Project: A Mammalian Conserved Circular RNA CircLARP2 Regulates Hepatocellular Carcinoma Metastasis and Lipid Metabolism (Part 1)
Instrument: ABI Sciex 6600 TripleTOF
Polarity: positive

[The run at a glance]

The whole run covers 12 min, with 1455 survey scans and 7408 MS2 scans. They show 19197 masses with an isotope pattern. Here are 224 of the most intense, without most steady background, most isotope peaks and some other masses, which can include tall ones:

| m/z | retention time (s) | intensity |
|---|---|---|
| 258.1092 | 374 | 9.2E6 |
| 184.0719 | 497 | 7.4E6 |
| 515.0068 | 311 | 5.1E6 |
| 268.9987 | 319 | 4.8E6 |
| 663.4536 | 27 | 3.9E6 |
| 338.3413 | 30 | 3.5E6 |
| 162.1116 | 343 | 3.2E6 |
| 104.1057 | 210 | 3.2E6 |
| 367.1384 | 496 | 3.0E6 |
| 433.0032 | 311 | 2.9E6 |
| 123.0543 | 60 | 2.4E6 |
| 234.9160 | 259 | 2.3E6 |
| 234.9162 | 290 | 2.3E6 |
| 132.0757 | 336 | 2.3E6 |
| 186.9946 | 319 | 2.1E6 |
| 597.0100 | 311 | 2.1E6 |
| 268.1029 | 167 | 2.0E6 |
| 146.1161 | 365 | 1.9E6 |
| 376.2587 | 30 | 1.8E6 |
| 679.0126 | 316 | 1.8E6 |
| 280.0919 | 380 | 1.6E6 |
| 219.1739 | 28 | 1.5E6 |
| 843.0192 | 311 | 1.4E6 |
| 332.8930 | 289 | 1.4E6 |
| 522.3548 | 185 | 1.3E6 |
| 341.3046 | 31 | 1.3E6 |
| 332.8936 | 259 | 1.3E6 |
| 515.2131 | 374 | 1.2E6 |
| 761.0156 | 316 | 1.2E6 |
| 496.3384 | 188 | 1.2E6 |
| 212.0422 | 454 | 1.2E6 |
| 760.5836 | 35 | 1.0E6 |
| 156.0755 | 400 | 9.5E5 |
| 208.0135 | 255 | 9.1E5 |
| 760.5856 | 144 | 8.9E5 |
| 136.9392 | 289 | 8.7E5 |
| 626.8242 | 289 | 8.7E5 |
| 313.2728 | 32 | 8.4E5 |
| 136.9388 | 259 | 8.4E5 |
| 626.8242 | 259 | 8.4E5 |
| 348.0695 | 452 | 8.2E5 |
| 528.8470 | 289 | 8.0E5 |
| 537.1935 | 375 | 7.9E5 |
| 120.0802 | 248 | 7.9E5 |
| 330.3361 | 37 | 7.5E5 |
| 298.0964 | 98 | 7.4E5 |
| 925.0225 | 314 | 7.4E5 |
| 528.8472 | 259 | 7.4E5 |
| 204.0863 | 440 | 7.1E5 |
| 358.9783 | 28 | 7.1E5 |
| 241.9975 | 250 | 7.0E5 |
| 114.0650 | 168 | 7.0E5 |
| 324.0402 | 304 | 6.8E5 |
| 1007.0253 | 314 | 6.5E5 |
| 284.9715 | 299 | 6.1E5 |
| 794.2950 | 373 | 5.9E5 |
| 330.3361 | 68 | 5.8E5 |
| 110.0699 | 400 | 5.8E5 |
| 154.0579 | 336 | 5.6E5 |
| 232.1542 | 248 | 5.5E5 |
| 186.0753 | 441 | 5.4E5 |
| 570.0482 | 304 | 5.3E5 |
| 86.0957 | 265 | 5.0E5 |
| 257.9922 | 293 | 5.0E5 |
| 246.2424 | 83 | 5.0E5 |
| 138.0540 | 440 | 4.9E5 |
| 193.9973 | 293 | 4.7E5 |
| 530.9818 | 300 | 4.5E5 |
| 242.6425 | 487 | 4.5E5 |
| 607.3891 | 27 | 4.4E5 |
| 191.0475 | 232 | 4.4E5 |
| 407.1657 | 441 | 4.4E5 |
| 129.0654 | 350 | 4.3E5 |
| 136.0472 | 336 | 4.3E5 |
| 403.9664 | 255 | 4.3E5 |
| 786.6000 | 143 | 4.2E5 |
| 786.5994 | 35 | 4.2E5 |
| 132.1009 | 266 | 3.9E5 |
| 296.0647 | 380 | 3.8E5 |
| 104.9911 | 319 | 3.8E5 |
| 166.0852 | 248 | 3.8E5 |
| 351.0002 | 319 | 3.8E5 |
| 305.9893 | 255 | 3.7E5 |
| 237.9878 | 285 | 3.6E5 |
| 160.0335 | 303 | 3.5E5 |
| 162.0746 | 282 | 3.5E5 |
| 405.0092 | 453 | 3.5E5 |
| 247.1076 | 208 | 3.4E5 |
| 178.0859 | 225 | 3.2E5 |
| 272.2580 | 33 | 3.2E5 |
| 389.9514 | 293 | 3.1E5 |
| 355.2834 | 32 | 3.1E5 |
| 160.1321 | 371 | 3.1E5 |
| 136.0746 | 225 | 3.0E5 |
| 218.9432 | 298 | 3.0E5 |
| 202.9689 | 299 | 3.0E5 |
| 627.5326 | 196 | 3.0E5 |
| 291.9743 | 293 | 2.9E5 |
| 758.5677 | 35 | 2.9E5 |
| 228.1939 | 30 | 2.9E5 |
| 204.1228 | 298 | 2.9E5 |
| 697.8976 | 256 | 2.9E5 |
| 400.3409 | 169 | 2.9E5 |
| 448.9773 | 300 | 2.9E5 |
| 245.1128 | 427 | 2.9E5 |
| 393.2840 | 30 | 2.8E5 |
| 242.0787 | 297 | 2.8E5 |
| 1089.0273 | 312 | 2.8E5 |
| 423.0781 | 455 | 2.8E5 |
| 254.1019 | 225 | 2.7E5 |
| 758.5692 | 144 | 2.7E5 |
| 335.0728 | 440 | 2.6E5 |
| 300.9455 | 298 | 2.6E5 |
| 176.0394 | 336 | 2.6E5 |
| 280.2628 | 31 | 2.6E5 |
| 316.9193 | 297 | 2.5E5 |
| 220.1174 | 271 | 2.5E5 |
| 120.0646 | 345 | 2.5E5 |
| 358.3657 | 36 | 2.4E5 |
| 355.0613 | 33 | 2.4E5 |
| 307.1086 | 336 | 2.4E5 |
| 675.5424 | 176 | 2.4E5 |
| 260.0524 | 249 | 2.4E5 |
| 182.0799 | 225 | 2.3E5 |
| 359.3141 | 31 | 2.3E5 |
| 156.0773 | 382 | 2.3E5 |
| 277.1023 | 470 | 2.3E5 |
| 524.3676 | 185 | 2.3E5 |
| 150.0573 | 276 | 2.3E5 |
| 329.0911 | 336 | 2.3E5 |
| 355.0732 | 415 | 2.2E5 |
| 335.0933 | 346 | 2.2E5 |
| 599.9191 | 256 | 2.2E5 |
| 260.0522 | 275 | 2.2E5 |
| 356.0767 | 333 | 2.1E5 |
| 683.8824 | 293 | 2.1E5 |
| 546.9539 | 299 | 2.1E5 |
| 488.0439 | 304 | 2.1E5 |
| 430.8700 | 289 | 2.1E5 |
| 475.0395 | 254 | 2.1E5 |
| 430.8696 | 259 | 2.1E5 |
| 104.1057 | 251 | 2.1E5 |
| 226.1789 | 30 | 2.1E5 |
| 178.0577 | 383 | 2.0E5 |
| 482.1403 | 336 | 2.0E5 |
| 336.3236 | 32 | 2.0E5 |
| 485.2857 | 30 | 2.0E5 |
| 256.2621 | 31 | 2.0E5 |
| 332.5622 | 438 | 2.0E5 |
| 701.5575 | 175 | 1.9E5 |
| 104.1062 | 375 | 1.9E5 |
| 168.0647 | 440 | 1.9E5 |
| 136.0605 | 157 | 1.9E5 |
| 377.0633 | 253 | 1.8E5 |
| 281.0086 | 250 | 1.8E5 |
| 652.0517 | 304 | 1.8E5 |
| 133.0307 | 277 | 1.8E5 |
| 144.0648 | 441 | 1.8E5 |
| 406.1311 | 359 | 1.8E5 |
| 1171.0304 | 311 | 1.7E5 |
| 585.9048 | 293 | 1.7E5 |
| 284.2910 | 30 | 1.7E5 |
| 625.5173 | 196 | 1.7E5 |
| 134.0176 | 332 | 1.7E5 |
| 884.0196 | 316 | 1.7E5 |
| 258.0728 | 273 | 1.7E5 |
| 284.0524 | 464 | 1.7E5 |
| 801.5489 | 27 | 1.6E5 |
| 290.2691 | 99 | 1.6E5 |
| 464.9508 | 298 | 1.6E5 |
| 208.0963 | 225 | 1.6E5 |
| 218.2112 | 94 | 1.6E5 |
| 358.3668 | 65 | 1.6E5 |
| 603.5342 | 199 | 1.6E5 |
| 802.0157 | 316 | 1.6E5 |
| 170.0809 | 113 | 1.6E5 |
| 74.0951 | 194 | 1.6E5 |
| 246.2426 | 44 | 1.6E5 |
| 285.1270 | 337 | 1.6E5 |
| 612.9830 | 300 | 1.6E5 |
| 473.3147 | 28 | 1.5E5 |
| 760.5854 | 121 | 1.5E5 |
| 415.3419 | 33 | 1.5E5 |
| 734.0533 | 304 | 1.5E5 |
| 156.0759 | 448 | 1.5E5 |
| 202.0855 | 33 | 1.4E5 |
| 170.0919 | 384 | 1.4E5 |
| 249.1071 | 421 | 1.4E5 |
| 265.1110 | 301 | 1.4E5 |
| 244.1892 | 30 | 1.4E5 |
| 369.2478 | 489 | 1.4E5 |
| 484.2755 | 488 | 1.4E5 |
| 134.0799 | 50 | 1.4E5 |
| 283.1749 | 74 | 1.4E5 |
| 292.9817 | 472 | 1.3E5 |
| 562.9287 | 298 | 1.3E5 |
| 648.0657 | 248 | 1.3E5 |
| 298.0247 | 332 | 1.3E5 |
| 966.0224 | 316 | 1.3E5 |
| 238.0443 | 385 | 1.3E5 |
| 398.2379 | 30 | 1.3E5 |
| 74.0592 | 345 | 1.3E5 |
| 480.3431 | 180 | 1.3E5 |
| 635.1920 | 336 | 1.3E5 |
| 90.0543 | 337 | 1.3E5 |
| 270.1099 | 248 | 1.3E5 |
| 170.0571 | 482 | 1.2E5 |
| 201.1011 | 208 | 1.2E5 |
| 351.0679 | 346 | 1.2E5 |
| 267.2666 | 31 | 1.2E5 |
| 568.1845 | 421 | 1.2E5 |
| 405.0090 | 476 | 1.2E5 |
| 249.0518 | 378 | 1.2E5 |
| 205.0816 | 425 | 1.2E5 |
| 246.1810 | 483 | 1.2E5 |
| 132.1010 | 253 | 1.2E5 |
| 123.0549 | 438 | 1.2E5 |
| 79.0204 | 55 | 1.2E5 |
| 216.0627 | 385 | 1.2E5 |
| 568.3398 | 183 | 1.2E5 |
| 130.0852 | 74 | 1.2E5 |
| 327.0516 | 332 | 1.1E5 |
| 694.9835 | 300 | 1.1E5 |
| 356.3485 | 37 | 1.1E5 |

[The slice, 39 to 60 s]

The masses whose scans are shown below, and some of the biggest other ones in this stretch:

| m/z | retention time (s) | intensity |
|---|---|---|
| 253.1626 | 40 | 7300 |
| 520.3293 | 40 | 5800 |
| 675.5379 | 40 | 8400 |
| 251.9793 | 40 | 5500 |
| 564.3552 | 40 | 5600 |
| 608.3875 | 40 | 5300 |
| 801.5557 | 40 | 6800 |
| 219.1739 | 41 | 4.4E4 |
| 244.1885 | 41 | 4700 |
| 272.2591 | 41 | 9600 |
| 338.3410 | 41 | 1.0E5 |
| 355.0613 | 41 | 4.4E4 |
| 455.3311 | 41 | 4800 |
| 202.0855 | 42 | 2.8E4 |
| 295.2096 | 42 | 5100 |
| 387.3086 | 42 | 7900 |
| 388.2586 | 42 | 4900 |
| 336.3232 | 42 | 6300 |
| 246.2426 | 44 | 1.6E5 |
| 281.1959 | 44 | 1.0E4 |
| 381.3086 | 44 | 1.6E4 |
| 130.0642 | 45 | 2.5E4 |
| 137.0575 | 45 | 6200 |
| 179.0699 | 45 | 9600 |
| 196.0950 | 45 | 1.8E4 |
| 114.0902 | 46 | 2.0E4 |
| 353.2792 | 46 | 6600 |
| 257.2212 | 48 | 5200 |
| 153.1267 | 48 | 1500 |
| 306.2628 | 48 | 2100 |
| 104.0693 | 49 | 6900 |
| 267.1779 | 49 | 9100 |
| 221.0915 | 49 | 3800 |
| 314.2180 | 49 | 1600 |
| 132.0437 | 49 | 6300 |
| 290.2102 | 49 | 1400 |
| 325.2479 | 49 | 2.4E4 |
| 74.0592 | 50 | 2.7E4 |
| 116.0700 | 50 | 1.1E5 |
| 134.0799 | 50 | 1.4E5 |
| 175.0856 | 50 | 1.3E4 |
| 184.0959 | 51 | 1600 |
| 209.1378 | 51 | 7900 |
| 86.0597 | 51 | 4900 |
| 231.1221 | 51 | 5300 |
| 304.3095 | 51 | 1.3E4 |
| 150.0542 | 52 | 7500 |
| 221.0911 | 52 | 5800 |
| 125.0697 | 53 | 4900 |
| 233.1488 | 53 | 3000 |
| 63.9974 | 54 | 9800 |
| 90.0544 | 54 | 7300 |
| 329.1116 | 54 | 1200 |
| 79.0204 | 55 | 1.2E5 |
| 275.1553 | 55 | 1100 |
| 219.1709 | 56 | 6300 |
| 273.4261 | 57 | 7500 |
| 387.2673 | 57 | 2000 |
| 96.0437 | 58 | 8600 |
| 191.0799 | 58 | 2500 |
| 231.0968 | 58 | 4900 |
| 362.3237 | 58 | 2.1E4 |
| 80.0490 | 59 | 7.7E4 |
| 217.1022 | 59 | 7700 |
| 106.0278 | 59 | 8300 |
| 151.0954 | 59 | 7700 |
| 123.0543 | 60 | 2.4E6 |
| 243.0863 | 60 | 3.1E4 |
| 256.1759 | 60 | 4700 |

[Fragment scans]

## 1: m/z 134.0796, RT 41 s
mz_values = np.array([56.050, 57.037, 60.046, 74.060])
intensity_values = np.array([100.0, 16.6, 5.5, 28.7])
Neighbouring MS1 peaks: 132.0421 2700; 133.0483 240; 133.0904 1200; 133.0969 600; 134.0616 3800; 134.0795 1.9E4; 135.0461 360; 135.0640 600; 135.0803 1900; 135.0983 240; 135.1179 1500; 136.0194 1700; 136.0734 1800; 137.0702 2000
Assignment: Likely formula C5H11NO3 ([M+H]+, ion C5H12NO3+). Confidence 0.99. Class: Carboxylic acids and derivatives.
Chance of each structure for C5H11NO3 [M+H]+:
- methyl (2S,3S)-2-amino-3-hydroxybutanoate, COC(=O)C(N)C(C)O 0.19
- N-(1,1-dihydroxypropan-2-yl)acetamide, CC(=O)NC(C)C(O)O 0.15
- none of these 0.66
Peak formulas, by exact mass:
- 74.060 C3H8NO+ (loss of C2H4O2)
- 56.050 C3H6N+ (loss of C2H6O3)

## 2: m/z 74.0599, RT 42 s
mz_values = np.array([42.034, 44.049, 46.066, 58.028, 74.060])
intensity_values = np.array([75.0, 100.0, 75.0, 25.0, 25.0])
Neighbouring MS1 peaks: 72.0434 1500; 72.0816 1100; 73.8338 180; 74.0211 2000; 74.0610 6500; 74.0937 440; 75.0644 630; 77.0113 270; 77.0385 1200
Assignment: Elutes with scan 1, whose fragments include this mass, so it may be a piece formed before the scan. Without that clue: Likely formula C3H7NO ([M+H]+, ion C3H8NO+). Confidence 0.95.
Chance of each structure for C3H7NO [M+H]+:
- Dimethylformamide, CN(C)C=O 0.36
- N-Methylacetamide, CNC(C)=O 0.05
- Propanamide, CCC(N)=O 0.04
- none of these 0.55
Peak formulas, by exact mass:
- 74.060 C3H8NO+ (precursor)
- 58.028 C2H4NO+ (loss of CH4)
- 46.066 C2H8N+ (loss of CO)
- 44.049 C2H6N+ (loss of CH2O)
- 42.034 C2H4N+ (loss of CH4O)

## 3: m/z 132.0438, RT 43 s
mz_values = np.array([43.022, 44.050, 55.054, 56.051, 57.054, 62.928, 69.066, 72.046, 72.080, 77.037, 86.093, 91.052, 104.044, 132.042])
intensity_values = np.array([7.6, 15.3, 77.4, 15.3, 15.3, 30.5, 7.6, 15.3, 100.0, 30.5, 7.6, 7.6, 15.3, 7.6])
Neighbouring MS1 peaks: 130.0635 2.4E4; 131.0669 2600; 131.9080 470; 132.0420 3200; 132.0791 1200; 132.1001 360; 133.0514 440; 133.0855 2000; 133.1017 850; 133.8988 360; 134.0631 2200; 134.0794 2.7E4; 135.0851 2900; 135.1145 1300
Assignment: Tentative composition C8H6NO+. May be an in-source fragment. Much of the strong signal is not assigned to this ion.

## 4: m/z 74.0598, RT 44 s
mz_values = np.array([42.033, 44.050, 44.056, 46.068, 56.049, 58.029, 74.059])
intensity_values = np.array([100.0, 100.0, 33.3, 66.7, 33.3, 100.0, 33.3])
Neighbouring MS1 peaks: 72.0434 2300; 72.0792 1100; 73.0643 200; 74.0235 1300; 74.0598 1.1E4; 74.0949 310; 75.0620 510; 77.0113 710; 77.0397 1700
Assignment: Comes out with scan 1, whose fragments include this mass, so it may be a piece formed before the scan. Going by this scan only: Tentative composition C3H8NO+. Confidence 0.84.
Chance of each structure for C3H7NO [M+H]+:
- Propanamide, CCC(N)=O 0.14
- none of these 0.86
Peak formulas, by exact mass:
- 74.059 C3H8NO+ (precursor)
- 58.029 C2H4NO+ (loss of CH4)
- 56.049 C3H6N+ (loss of H2O)
- 44.050 C2H6N+ (loss of CH2O)
- 42.033 C2H4N+ (loss of CH4O)

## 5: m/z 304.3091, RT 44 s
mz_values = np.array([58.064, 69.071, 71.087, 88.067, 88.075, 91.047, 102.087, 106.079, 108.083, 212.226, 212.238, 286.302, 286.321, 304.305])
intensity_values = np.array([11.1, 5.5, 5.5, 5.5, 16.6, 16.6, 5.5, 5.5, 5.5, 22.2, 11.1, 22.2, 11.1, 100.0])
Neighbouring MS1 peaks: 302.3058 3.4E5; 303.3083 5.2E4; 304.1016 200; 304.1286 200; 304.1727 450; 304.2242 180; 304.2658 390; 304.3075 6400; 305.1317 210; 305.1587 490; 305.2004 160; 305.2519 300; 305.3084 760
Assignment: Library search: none. No confident formula. Small ions: 88.075 C4H10NO+, 71.087 C5H11+, 69.071 C5H9+, 58.064 C3H8N+.

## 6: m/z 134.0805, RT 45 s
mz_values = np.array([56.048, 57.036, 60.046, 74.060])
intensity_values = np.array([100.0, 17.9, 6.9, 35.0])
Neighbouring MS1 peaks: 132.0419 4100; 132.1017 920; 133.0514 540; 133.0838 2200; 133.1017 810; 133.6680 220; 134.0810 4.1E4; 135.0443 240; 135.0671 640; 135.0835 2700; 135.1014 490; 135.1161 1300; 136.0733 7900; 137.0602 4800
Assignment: The ion is C5H12NO3+. Another ion of the same compound would help confirm this.

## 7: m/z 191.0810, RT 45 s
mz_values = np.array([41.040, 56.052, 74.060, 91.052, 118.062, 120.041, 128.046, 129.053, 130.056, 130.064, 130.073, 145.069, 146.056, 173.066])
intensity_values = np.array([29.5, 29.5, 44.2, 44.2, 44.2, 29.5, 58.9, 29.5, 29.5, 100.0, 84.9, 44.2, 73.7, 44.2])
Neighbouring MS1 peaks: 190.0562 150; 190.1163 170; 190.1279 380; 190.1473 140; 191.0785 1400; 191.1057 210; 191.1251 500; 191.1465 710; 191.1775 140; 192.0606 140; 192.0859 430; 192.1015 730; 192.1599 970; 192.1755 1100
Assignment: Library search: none. No confident formula. Small ions: 74.060 C3H8NO+, 41.040 C3H5+. The spectrum may be mixed.

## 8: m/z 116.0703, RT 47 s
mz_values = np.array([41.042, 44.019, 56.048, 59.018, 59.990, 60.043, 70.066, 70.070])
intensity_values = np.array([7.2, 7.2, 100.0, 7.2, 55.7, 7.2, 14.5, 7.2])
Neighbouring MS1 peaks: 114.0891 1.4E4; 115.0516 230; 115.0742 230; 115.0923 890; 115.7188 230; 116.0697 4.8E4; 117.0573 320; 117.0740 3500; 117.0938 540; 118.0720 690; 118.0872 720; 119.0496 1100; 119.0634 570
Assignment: The ion is C5H10NO2+. A better scan would help confirm this. Much of the strong signal is not assigned to this ion.

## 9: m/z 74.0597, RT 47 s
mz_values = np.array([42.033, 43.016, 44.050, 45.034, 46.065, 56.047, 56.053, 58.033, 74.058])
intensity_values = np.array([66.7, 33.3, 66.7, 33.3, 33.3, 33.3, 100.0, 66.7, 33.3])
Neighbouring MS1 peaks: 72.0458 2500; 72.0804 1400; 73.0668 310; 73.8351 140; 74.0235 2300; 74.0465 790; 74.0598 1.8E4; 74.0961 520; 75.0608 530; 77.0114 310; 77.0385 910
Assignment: Appears at about the same time as scan 1, whose fragments include this mass, so it may be a piece broken off in the ion source. Without that clue: The ion is C3H8NO+. A better scan would help confirm this.

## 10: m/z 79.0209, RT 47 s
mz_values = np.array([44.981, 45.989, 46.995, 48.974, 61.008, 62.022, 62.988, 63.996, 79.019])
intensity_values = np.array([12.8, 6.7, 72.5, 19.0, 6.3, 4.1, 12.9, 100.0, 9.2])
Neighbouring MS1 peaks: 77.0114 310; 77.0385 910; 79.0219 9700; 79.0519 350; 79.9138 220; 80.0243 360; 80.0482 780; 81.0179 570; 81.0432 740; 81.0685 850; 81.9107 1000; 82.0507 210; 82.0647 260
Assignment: Tentative composition C2H7OS+. This spectrum alone may not be enough to confirm it. Much of the strong signal is not assigned to this ion.

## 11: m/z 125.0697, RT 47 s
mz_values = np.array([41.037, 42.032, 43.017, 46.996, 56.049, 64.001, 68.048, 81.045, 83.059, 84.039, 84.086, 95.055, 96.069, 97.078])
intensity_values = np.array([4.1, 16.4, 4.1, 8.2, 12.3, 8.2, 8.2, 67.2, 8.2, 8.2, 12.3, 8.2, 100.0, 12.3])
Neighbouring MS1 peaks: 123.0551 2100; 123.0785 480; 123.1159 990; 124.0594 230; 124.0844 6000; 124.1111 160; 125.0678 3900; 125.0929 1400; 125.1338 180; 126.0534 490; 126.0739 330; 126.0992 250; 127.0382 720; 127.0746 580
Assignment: Tentative composition C6H9N2O+. A better scan would help confirm this. Confidence 0.71.
Chance of each structure for C6H8N2O [M+H]+:
- Cn1cnc(CC=O)c1 0.12
- 2-(3-methylimidazol-4-yl)acetaldehyde, Cn1cncc1CC=O 0.04
- none of these 0.84
Peak formulas, by exact mass:
- 83.059 C4H7N2+ (loss of C2H2O)
- 81.045 C4H5N2+ (loss of C2H4O)
- 68.048 C4H6N+ (loss of C2H3NO)
- 56.049 C3H6N+ (loss of C3H3NO)
- 43.017 C2H3O+ (loss of C4H6N2)
- 42.032 C2H4N+ (loss of C4H5NO)
- 41.037 C3H5+ (loss of C3H4N2O)

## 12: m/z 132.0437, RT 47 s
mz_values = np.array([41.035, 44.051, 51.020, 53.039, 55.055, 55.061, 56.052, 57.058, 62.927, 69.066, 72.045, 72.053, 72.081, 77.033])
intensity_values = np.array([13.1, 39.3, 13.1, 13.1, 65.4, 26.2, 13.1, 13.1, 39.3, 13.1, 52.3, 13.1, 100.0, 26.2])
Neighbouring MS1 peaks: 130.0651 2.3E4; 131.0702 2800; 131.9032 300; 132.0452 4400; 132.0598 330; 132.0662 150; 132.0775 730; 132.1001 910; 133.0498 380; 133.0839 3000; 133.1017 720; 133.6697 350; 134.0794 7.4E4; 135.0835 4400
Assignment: Tentative composition C8H6NO+. Another ion of the same compound would help confirm this. Much of the strong signal is not assigned to this ion.

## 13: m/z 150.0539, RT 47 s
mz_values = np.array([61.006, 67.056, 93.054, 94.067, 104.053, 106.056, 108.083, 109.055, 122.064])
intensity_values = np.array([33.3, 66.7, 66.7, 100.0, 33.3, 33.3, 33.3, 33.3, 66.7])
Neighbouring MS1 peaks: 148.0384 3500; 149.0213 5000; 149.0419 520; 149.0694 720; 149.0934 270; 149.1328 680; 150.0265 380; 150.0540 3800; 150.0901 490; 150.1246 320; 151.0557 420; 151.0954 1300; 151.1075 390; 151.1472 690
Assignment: The ion is C8H8NO2+. Much of the strong signal is not assigned to this ion.

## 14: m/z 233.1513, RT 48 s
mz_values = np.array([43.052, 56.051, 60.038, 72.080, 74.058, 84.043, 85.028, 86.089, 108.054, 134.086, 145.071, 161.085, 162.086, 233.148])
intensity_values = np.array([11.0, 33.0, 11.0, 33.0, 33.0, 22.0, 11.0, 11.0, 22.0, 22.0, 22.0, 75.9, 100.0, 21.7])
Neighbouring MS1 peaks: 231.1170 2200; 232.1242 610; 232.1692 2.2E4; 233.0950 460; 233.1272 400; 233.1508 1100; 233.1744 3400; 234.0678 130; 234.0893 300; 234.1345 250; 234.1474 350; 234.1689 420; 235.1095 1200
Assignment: Tentative composition C10H21N2O4+. This spectrum alone may not be enough to confirm it. The spectrum may be mixed.

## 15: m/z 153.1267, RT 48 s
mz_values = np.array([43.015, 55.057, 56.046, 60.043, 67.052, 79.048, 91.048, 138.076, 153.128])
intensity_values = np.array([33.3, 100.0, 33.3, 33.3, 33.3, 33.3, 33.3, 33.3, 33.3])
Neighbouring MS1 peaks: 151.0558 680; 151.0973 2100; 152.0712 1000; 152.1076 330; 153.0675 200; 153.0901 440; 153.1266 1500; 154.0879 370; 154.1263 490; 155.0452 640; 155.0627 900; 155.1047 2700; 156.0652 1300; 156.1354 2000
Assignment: Tentative composition C10H17O+. Another ion of the same compound would help confirm this. Much of the strong signal is not assigned to this ion.

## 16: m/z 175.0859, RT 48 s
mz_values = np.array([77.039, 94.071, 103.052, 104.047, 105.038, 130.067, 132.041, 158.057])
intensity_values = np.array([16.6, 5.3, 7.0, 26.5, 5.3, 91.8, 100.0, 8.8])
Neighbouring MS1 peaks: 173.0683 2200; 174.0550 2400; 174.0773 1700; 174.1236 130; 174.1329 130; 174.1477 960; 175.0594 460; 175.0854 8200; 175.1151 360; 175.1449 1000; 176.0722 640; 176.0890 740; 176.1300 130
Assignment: The ion is C10H11N2O+. A better scan would help confirm this. Much of the strong signal is not assigned to this ion.

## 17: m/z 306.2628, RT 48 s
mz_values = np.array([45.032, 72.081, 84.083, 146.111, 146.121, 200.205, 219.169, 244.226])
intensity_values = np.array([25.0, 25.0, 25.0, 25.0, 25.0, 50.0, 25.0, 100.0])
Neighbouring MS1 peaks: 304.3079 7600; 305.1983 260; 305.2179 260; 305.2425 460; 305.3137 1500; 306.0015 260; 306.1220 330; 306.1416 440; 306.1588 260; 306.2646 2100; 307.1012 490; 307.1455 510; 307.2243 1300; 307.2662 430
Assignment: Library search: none. No confident formula. Small ions: 72.081 C4H10N+, 45.032 C2H5O+. The spectrum may be mixed.

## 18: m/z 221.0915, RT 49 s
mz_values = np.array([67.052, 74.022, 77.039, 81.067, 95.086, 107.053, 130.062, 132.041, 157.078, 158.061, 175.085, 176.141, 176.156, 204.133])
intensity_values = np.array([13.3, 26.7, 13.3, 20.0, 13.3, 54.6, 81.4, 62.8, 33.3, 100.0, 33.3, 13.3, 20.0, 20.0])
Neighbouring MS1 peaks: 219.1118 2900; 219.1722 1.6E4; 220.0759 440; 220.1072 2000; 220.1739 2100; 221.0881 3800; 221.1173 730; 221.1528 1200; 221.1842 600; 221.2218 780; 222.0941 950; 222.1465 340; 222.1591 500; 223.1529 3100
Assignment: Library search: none. No confident formula. Precursor loses CH2O2 to 175.085. Small ions: 95.086 C7H11+, 77.039 C6H5+.

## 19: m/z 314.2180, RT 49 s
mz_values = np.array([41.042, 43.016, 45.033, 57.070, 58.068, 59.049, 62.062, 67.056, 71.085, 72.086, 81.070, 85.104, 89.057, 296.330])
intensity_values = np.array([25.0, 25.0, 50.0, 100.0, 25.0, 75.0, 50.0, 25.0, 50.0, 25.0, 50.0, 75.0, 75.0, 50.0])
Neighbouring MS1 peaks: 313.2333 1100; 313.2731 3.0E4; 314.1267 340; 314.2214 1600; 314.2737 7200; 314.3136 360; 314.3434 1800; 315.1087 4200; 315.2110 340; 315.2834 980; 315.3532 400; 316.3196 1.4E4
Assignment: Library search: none. No confident formula. Small ions: 81.070 C6H9+, 71.085 C5H11+, 59.049 C3H7O+, 57.070 C4H9+, 45.033 C2H5O+.

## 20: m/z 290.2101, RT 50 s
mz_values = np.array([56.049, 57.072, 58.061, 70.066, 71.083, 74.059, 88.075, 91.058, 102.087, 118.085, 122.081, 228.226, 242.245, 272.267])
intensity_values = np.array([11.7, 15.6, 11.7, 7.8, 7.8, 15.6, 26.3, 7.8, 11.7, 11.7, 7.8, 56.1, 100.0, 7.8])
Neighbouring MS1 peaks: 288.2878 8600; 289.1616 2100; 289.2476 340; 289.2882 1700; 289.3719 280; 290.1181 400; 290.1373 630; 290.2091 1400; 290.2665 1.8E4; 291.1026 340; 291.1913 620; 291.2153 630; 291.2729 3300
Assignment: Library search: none. No confident formula. Small ions: 118.085 C5H12NO2+, 88.075 C4H10NO+, 74.059 C3H8NO+, 70.066 C4H8N+, 56.049 C3H6N+. The spectrum may be mixed.

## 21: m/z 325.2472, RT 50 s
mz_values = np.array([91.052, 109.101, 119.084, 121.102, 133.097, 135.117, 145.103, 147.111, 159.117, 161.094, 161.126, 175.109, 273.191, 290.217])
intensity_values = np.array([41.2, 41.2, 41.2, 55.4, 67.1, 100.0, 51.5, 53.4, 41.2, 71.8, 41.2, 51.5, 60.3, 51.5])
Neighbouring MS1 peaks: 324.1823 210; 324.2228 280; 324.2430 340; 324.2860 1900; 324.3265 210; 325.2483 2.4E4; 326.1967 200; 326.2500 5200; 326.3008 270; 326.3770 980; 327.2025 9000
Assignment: Tentative composition C18H33N2O3+. This spectrum alone may not be enough to confirm it.

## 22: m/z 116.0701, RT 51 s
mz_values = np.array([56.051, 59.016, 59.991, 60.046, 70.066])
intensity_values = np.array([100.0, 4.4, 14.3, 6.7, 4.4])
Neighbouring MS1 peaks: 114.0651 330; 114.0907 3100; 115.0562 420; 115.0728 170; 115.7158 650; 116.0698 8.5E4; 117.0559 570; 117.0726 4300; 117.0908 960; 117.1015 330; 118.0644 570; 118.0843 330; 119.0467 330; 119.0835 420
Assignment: The ion is C5H10NO2+. Another ion of the same compound would help confirm this.

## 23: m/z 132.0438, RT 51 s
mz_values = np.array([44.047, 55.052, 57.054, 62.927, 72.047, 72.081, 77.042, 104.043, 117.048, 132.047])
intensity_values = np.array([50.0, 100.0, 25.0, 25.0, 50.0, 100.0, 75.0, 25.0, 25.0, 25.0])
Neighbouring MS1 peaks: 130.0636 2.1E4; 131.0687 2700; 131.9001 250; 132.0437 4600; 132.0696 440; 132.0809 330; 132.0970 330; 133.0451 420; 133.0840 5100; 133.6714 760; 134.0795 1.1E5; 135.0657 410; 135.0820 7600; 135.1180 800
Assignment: The ion is C8H6NO+. May be an in-source fragment. Much of the strong signal is not assigned to this ion.

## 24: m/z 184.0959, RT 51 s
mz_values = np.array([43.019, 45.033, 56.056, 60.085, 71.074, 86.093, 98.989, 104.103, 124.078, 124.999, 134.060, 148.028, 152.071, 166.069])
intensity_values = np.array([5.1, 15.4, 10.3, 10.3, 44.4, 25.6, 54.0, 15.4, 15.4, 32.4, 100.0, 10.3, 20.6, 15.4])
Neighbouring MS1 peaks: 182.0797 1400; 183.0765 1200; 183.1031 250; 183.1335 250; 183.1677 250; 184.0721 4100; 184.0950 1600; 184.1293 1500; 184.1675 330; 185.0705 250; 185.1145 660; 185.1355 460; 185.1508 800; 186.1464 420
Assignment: Tentative composition C9H14NO3+. Much of the strong signal is not assigned to this ion. The spectrum may be mixed.

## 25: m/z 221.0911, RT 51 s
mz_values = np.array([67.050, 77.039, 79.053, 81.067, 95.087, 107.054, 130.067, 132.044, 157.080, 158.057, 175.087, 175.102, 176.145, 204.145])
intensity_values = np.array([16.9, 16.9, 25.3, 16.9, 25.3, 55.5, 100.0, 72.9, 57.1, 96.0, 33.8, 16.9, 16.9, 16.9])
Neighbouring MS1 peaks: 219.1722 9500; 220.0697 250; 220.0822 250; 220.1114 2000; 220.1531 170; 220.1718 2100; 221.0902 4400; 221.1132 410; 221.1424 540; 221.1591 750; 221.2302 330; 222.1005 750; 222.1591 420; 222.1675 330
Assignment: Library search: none. No confident formula. Precursor loses CH2O2 to 175.087. Small ions: 95.087 C7H11+, 77.039 C6H5+.

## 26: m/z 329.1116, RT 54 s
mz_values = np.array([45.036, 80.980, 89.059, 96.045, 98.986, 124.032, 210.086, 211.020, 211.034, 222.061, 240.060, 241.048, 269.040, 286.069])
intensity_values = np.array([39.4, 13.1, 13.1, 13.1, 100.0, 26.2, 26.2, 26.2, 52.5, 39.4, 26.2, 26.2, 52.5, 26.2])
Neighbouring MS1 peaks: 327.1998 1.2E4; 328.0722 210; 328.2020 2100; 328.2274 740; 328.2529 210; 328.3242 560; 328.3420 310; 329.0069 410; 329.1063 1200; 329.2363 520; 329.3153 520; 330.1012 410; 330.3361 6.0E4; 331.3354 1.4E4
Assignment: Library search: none. No confident formula. Small ions: 96.045 C5H6NO+, 89.059 C4H9O2+.

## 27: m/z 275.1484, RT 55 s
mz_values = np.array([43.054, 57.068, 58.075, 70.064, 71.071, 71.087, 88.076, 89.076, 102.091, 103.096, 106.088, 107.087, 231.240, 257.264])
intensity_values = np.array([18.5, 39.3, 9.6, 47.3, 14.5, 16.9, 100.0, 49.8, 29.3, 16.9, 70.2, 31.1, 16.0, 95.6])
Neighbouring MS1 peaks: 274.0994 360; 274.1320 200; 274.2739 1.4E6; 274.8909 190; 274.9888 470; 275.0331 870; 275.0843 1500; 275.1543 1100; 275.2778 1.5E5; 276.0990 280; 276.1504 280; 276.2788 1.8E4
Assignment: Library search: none. No confident formula. Small ions: 88.076 C4H10NO+, 71.087 C5H11+, 70.064 C4H8N+, 57.068 C4H9+, 43.054 C3H7+. Often a marker: 70.064 (proline immonium); isomers are possible.

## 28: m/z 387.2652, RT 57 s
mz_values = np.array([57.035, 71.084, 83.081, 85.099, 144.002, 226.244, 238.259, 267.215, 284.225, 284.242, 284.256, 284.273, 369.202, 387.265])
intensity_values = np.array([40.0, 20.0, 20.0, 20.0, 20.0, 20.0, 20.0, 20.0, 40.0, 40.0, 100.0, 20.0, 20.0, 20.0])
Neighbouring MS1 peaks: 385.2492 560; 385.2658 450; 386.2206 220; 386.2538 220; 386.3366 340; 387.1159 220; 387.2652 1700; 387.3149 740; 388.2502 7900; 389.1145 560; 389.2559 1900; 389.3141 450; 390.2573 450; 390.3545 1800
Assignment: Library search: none. No confident formula. Small ions: 71.084 C5H11+, 57.035 C3H5O+.

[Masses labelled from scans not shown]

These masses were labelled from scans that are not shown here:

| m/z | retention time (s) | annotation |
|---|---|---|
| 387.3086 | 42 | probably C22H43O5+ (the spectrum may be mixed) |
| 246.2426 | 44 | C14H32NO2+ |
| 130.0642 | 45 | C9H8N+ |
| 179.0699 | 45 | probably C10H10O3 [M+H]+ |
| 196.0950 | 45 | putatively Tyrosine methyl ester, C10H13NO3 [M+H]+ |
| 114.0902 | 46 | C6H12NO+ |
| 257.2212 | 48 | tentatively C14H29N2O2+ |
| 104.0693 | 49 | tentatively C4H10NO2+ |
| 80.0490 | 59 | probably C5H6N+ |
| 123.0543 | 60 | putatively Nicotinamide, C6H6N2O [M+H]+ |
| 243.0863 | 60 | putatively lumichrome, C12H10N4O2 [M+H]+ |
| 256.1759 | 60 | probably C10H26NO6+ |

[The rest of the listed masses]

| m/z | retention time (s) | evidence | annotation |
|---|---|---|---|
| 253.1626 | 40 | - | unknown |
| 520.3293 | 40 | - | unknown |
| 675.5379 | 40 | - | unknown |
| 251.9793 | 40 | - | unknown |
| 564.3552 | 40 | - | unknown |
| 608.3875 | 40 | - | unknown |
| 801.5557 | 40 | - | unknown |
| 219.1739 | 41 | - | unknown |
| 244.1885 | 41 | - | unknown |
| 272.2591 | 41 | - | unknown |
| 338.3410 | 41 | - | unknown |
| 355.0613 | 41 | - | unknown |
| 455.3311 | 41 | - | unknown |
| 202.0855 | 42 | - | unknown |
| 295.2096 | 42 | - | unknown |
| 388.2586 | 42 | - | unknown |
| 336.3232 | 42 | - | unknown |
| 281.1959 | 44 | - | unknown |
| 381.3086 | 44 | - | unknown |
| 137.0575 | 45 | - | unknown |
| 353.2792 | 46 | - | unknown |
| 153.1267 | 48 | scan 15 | tentatively C10H17O+ (the spectrum may be mixed) |
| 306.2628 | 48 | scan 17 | unknown |
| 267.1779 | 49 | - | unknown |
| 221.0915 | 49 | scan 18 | unknown |
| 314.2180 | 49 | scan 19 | unknown |
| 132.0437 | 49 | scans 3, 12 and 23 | tentatively C8H6NO+ (the spectrum may be mixed) |
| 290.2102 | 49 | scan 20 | unknown |
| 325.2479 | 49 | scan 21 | tentatively C18H33N2O3+ |
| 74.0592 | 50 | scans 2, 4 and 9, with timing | C3H8NO+, probably an in-source fragment of the molecule that gives 134.0799 (C5H11NO3) |
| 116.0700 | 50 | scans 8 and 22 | probably C5H10NO2+ (the spectrum may be mixed) |
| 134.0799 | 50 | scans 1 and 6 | probably C5H11NO3 [M+H]+ |
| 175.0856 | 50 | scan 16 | probably C10H11N2O+ (the spectrum may be mixed) |
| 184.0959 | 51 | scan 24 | tentatively C9H14NO3+ (the spectrum may be mixed) |
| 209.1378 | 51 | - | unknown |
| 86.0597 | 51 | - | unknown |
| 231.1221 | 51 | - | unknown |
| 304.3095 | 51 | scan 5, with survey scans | probably an isotope peak of 302.3054 |
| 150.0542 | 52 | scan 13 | probably C8H8NO2+ (the spectrum may be mixed) |
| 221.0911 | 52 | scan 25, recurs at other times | unknown (perhaps background, or a peak's tail) |
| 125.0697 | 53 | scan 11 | tentatively C6H9N2O+ |
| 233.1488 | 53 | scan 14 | tentatively C10H21N2O4+ (the spectrum may be mixed) |
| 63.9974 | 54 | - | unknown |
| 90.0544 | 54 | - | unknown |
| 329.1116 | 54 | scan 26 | unknown |
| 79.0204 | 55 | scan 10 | tentatively C2H7OS+ (the spectrum may be mixed) |
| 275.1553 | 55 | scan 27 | unknown |
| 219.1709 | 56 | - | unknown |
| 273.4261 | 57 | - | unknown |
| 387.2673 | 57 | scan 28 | unknown |
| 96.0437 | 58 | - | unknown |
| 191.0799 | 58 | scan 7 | unknown |
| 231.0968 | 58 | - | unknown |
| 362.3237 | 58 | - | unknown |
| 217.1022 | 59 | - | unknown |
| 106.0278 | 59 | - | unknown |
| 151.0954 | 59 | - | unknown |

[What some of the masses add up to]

- At 50 s, 2 masses probably come from one molecule, C5H11NO3: 134.0799 [M+H]+ and 74.0592 fragment.